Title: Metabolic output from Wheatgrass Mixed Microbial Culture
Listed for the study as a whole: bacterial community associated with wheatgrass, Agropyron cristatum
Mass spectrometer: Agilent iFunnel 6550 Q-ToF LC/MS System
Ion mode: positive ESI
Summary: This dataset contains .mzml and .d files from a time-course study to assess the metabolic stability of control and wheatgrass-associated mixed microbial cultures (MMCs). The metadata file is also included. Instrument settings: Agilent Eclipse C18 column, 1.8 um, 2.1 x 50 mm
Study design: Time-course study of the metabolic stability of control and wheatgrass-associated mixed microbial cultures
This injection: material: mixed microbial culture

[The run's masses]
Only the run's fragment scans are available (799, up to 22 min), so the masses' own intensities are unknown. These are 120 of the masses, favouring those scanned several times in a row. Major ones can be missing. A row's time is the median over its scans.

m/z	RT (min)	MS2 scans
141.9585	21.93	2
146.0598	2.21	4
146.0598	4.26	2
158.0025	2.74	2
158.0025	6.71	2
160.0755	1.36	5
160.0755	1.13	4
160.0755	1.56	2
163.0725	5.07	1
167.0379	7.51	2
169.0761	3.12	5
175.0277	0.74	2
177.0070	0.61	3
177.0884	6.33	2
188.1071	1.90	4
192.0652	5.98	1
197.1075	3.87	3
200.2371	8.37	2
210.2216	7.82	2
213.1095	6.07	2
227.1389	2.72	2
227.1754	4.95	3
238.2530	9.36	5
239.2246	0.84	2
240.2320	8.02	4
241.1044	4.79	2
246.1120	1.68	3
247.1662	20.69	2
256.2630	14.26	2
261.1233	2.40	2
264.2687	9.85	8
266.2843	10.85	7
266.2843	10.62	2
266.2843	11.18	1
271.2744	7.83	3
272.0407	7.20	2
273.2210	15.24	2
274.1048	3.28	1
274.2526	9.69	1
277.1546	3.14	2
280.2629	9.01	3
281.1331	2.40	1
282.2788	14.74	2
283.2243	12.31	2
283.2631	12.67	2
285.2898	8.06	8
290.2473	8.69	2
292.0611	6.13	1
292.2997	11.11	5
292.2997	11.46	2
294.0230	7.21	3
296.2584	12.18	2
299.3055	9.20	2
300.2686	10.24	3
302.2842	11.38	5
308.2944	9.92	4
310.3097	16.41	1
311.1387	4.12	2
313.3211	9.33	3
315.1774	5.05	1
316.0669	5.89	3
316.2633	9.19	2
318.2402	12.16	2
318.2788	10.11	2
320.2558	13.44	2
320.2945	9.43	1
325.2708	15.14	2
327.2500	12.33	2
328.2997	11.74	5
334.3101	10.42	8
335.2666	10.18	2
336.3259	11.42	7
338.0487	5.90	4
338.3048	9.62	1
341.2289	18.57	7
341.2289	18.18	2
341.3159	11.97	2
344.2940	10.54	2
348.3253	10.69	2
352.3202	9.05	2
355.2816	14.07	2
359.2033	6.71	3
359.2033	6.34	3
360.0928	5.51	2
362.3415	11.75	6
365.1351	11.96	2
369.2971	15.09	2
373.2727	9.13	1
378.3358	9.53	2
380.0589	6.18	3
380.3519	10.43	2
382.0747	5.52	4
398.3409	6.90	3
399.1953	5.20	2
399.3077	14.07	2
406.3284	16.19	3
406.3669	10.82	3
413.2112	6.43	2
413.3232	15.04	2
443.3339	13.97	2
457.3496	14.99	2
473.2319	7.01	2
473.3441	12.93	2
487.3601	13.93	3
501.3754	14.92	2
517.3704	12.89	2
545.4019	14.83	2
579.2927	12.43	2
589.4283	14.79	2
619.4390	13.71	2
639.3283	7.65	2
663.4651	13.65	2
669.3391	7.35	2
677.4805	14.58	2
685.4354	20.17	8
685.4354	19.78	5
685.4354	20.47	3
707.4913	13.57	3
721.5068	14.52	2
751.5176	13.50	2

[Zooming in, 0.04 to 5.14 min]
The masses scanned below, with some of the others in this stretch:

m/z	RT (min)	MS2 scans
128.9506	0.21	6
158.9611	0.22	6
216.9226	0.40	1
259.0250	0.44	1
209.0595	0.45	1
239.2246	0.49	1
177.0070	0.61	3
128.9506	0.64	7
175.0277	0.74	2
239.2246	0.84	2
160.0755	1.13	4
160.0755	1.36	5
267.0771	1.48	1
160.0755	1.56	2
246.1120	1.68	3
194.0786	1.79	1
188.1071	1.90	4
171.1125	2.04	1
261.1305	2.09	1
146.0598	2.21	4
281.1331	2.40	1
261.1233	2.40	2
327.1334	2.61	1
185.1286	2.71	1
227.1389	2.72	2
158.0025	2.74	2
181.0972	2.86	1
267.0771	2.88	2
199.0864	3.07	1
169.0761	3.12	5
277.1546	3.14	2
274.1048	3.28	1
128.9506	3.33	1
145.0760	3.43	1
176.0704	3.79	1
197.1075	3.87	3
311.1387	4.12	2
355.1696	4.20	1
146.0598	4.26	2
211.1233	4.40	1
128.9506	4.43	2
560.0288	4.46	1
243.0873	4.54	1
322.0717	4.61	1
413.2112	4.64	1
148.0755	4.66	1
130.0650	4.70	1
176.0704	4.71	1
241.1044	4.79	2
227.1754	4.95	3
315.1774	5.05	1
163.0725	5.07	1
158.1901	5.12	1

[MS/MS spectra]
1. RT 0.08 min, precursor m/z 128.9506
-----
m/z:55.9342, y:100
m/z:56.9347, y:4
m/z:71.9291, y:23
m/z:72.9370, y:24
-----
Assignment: Reads as inorganic or metal-containing ion. Confidence 0.80.

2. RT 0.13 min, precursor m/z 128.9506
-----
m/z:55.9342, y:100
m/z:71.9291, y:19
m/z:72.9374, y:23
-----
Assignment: Reads as inorganic or metal-containing ion. Confidence 0.80.

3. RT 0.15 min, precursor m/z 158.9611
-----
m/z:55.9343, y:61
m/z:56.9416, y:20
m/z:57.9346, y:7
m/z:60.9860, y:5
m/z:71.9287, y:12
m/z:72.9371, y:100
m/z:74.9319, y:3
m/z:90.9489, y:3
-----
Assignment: Reads as inorganic or metal-containing ion. Confidence 0.80.

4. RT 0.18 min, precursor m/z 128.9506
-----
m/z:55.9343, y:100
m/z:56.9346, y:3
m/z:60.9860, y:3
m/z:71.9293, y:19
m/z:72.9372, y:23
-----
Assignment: Reads as inorganic or metal-containing ion. Confidence 0.80.

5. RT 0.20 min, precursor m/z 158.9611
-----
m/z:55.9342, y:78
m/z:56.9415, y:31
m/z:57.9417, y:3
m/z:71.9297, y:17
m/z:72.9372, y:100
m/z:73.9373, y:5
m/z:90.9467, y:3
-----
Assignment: Reads as inorganic or metal-containing ion. Confidence 0.80.

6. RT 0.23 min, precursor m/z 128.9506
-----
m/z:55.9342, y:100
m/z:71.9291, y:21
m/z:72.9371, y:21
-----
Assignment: Reads as inorganic or metal-containing ion. Confidence 0.80.

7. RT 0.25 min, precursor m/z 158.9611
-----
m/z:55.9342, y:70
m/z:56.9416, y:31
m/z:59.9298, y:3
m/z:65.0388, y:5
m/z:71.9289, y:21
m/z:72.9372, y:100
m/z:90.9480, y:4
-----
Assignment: Reads as inorganic or metal-containing ion. Confidence 0.80.

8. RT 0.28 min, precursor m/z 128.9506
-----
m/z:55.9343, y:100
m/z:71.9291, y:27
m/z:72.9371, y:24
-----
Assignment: Reads as inorganic or metal-containing ion. Confidence 0.80.

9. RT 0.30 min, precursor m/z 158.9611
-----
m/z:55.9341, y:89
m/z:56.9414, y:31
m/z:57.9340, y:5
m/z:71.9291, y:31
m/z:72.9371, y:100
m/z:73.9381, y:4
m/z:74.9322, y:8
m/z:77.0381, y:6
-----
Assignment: Reads as inorganic or metal-containing ion. Confidence 0.80.

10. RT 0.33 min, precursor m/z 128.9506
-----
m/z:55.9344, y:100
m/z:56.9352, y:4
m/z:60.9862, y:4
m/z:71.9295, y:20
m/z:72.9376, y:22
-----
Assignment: Reads as inorganic or metal-containing ion. Confidence 0.80.

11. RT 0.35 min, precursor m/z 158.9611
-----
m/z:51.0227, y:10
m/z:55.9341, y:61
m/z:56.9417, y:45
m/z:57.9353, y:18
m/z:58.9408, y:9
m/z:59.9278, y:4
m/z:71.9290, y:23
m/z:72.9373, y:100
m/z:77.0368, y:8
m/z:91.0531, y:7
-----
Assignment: Reads as inorganic or metal-containing ion. Confidence 0.80.

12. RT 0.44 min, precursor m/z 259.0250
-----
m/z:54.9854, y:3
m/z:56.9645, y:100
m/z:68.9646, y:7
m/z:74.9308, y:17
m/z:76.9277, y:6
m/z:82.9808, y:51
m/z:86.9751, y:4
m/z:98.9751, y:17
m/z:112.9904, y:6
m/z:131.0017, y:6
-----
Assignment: Reads as inorganic or metal-containing ion. Confidence 0.80.

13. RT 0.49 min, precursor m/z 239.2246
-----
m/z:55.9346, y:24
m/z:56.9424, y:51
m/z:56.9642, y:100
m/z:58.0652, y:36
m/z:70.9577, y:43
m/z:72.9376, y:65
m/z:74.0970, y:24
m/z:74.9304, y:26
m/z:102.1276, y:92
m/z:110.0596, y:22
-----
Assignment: Small ions: 102.1276 C6H16N+, 74.0970 C4H12N+, 58.0652 C3H8N+. No formula scored well. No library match.

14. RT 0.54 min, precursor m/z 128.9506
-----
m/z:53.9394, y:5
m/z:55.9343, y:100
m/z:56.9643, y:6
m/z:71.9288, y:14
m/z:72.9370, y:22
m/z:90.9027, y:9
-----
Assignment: Reads as inorganic or metal-containing ion. Confidence 0.80.

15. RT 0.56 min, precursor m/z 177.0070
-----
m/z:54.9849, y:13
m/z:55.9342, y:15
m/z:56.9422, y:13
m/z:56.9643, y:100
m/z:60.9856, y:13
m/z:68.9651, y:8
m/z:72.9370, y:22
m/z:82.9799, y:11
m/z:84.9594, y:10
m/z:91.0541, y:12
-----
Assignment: Reads as inorganic or metal-containing ion. Confidence 0.80.

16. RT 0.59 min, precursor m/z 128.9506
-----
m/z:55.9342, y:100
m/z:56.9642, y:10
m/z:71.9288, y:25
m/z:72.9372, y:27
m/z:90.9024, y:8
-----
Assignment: Reads as inorganic or metal-containing ion. Confidence 0.80.

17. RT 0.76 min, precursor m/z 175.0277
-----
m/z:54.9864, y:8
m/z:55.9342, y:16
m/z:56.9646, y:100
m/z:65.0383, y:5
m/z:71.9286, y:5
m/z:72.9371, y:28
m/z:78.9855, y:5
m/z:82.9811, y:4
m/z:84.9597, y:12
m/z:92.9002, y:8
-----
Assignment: Reads as inorganic or metal-containing ion. Confidence 0.80.

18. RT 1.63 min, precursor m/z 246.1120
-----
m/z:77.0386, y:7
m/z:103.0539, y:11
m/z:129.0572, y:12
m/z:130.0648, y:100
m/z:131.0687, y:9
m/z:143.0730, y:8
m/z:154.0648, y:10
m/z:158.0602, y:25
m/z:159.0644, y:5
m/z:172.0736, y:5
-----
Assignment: Composition C14H16NO3+; not identified further. Confidence 0.95.

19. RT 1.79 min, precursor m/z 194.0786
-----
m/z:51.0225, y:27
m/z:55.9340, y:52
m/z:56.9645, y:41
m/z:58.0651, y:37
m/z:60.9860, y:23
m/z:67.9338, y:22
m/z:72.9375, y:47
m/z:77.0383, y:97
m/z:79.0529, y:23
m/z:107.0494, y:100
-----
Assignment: Small ions: 58.0651 C3H8N+, 51.0225 C4H3+. No formula scored well. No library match.

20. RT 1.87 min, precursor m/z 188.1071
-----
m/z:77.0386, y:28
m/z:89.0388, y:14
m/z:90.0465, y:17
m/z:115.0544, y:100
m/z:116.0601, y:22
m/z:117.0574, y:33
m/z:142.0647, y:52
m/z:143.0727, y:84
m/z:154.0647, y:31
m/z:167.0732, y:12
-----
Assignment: Likely formula C12H13NO ([M+H]+, ion C12H14NO+). Confidence 1.00.
Chance of each structure for C12H13NO [M+H]+: 3-quinolin-4-ylpropan-1-ol, OCCCc1ccnc2ccccc12, p=0.43 | not listed, p=0.57

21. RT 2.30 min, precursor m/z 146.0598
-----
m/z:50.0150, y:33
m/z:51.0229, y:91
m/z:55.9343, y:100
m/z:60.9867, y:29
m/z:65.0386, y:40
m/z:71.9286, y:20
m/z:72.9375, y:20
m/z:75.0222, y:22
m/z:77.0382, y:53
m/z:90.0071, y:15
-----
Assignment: Ion formula probably C9H8NO+. The call may need more than this one scan. Much of the strong signal is not assigned to this ion.

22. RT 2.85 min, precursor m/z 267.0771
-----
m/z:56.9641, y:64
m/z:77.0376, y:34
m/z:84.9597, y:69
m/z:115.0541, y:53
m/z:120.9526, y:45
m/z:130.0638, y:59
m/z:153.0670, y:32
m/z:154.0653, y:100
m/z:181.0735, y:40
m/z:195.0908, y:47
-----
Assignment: Small ions: 115.0541 C9H7+. No formula scored well. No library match.

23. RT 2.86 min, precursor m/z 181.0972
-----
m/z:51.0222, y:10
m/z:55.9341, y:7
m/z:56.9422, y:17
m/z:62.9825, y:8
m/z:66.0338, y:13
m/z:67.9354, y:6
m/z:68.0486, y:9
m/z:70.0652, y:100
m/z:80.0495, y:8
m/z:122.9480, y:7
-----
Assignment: Composition C9H13N2O2+; not identified further. Confidence 0.96.

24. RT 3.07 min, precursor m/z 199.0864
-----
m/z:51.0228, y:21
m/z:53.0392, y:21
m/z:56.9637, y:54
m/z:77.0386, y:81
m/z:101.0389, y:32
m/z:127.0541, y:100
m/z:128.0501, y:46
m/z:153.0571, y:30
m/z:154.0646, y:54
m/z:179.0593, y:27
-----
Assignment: Likely formula C12H10N2O ([M+H]+, ion C12H11N2O+). Confidence 0.96.

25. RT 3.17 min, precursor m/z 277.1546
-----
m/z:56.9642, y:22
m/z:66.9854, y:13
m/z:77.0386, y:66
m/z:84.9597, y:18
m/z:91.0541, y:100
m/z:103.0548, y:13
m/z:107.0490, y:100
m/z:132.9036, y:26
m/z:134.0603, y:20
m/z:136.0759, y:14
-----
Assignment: Likely formula C15H20N2O3 ([M+H]+, ion C15H21N2O3+). Confidence 0.90.

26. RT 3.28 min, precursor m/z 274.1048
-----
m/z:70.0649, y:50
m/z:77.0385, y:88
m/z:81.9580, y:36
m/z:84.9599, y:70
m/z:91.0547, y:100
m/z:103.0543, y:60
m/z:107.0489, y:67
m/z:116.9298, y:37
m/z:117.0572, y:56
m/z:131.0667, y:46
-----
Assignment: Peaks explained: 91.0547 C7H7+, 77.0385 C6H5+. Likely formula C13H17NO4 ([M+Na]+, ion C13H17NNaO4+). Much of the strong signal is not assigned to this ion.

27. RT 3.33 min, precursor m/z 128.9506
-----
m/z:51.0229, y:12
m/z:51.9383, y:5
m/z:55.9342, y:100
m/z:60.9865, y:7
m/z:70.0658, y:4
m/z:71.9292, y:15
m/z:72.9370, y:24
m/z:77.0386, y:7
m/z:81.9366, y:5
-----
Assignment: Reads as inorganic or metal-containing ion. Confidence 0.80.

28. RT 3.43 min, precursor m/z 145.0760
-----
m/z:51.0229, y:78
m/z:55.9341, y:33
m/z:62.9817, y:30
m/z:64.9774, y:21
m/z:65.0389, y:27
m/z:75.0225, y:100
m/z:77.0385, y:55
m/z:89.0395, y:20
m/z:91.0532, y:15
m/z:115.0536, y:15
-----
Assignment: Assigned product ions: 77.0385 C6H5+, 65.0389 C5H5+, 51.0229 C4H3+. Likely formula C9H8N2 ([M+H]+, ion C9H9N2+). Confidence 0.94.

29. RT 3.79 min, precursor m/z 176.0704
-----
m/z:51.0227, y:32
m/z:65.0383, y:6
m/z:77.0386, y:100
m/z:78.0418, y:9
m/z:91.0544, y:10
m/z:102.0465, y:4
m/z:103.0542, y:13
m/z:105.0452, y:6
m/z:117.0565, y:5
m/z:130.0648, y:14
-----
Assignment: Peaks explained: 130.0648 C9H8N+, 103.0542 C8H7+, 91.0544 C7H7+, 77.0386 C6H5+, 65.0383 C5H5+, 51.0227 C4H3+. Likely formula C10H9NO2 ([M+H]+, ion C10H10NO2+). Confidence 1.00.
Chance of each structure for C10H9NO2 [M+H]+: Indole-3-acetic acid, O=C(O)Cc1c[nH]c2ccccc12, p=0.13 | indole-1-acetic acid, O=C(O)Cn1ccc2ccccc21, p=0.08 | not listed, p=0.79

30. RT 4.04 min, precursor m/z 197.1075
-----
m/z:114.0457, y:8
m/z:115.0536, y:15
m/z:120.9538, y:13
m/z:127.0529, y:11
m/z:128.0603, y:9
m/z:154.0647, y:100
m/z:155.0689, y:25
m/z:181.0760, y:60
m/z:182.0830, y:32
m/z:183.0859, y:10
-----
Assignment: Ion formula probably C13H13N2+. The call may need more than this one scan. Confidence 0.77.
Chance of each structure for C13H12N2 [M+H]+: Ethylbeta-carboline, CCc1nccc2c1[nH]c1ccccc12, p=0.32 | not listed, p=0.68

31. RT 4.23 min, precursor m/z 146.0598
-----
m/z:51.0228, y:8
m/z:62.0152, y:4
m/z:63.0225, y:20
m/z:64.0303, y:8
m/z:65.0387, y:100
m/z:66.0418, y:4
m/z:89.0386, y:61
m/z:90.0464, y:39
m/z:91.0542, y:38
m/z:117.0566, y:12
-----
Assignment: Composition C9H8NO+; not identified further. Confidence 0.99. Likely class: Indoles and derivatives.

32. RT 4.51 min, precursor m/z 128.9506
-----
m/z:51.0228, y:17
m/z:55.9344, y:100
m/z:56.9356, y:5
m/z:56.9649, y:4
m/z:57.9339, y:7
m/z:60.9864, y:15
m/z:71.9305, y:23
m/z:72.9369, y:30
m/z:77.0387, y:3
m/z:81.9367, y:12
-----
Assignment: Reads as inorganic or metal-containing ion. Confidence 0.80.

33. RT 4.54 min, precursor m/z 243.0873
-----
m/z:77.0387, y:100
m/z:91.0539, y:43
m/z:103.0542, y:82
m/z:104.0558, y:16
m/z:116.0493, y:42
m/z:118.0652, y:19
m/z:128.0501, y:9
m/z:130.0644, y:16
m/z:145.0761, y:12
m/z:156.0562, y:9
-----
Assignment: Assigned ions: 103.0542 C8H7+, 77.0387 C6H5+. Neutral formula C12H10N4O2 ([M+H]+); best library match lumichrome, SMILES Cc1cc2nc3[nH]c(=O)[nH]c(=O)c3nc2cc1C.

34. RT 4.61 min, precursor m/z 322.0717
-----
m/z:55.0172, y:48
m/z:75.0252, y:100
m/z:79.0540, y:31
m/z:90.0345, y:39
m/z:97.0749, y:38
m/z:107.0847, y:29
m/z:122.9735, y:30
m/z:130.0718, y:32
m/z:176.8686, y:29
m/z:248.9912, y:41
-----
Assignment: Small ions: 90.0345 C6H4N+, 79.0540 C6H7+, 55.0172 C3H3O+. No formula scored well. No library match.

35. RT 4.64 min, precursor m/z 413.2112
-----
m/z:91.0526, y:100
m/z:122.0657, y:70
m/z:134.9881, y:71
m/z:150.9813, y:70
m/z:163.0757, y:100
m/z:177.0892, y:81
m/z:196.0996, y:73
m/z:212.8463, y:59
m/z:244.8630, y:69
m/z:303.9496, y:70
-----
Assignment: No formula scored well. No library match.

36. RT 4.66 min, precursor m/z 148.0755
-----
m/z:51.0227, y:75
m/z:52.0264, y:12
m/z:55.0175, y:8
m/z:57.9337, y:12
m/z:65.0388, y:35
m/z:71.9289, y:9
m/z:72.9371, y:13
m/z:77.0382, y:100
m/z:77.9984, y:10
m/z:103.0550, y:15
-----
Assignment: Peaks explained: 77.0382 C6H5+, 51.0227 C4H3+. Composition C9H10NO+; not identified further. Confidence 1.00.

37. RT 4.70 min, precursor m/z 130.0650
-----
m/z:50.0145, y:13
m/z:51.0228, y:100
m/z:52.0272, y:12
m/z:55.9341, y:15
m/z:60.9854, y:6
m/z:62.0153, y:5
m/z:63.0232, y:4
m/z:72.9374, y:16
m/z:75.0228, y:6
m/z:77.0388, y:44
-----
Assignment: Assigned ions: 77.0388 C6H5+, 51.0228 C4H3+. Composition C9H8N+; not identified further. Confidence 1.00.

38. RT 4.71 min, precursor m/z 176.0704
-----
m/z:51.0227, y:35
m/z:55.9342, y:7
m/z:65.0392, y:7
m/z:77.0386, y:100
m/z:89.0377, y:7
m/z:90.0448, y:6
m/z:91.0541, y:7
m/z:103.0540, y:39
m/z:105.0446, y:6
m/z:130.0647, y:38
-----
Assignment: Assigned ions: 103.0540 C8H7+, 77.0386 C6H5+. Likely formula C10H9NO2 ([M+H]+, ion C10H10NO2+). Confidence 0.98.
Chance of each structure for C10H9NO2 [M+H]+: Indole-3-acetic acid, O=C(O)Cc1c[nH]c2ccccc12, p=0.09 | indole-1-acetic acid, O=C(O)Cn1ccc2ccccc21, p=0.08 | not listed, p=0.83

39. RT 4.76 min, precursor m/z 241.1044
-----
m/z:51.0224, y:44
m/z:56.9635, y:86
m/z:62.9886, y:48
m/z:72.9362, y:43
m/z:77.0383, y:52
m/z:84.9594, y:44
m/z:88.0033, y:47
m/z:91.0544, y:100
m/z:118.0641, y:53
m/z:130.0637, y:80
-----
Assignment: Small ions: 91.0544 C7H7+, 77.0383 C6H5+, 51.0224 C4H3+. Often a marker: 91.0544 (benzyl or tropylium); isomers are possible. No formula scored well. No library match.

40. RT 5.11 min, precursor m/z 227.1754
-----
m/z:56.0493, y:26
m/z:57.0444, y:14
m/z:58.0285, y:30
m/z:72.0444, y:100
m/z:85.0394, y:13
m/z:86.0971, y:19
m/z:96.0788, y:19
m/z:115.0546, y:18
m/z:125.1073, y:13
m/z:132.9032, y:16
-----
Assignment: Fragment formulas: 86.0971 C5H12N+, 72.0444 C3H6NO+, 58.0285 C2H4NO+, 56.0493 C3H6N+. Likely formula C12H22N2O2 ([M+H]+, ion C12H23N2O2+). Confidence 0.94.

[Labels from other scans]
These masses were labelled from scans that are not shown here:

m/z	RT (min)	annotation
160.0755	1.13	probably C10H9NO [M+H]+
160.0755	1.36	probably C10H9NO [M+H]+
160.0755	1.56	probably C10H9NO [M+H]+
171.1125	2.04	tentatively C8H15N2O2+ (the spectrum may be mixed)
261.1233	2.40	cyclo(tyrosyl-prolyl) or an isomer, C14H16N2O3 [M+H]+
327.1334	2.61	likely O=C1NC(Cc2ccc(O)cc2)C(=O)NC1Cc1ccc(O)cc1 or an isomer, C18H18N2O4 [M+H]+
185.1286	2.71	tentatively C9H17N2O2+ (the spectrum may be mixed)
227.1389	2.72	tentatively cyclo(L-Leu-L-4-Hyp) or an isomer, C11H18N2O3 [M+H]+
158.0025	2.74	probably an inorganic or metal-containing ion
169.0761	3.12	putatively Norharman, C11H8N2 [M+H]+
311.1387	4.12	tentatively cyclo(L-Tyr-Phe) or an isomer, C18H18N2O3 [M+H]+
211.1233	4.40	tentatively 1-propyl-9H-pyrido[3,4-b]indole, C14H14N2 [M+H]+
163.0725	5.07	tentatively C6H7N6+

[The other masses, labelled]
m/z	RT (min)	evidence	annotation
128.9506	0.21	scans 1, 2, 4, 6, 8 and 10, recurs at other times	probably an inorganic or metal-containing ion (perhaps background, or a peak's tail)
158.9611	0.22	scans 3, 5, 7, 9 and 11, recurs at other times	probably an inorganic or metal-containing ion (perhaps background, or a peak's tail)
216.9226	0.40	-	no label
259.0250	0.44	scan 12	probably an inorganic or metal-containing ion
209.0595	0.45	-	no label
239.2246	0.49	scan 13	no label
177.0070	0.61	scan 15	probably an inorganic or metal-containing ion
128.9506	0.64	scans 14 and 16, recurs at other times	probably an inorganic or metal-containing ion (perhaps background, or a peak's tail)
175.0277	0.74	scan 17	probably an inorganic or metal-containing ion
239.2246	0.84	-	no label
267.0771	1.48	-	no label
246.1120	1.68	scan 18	C14H16NO3+
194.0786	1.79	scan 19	no label
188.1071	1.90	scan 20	probably C12H13NO [M+H]+
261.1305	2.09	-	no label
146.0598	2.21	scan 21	tentatively C9H8NO+ (the spectrum may be mixed)
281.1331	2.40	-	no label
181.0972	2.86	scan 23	C9H13N2O2+
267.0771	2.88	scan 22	no label
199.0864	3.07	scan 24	probably C12H10N2O [M+H]+
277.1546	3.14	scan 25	probably C15H20N2O3 [M+H]+
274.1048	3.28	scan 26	probably C13H17NO4 [M+Na]+ (the spectrum may be mixed)
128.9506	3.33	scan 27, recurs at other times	probably an inorganic or metal-containing ion (perhaps background, or a peak's tail)
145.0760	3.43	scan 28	probably C9H8N2 [M+H]+
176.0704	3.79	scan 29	probably C10H9NO2 [M+H]+
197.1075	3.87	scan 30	tentatively C13H13N2+
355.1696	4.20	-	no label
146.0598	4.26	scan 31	C9H8NO+
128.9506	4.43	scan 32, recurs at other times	probably an inorganic or metal-containing ion (perhaps background, or a peak's tail)
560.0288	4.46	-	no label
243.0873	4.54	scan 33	putatively lumichrome, C12H10N4O2 [M+H]+
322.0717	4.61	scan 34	no label
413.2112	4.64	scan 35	no label
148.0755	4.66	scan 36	C9H10NO+
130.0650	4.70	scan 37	C9H8N+
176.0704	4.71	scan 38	probably C10H9NO2 [M+H]+
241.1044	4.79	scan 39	no label
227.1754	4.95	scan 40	probably C12H22N2O2 [M+H]+
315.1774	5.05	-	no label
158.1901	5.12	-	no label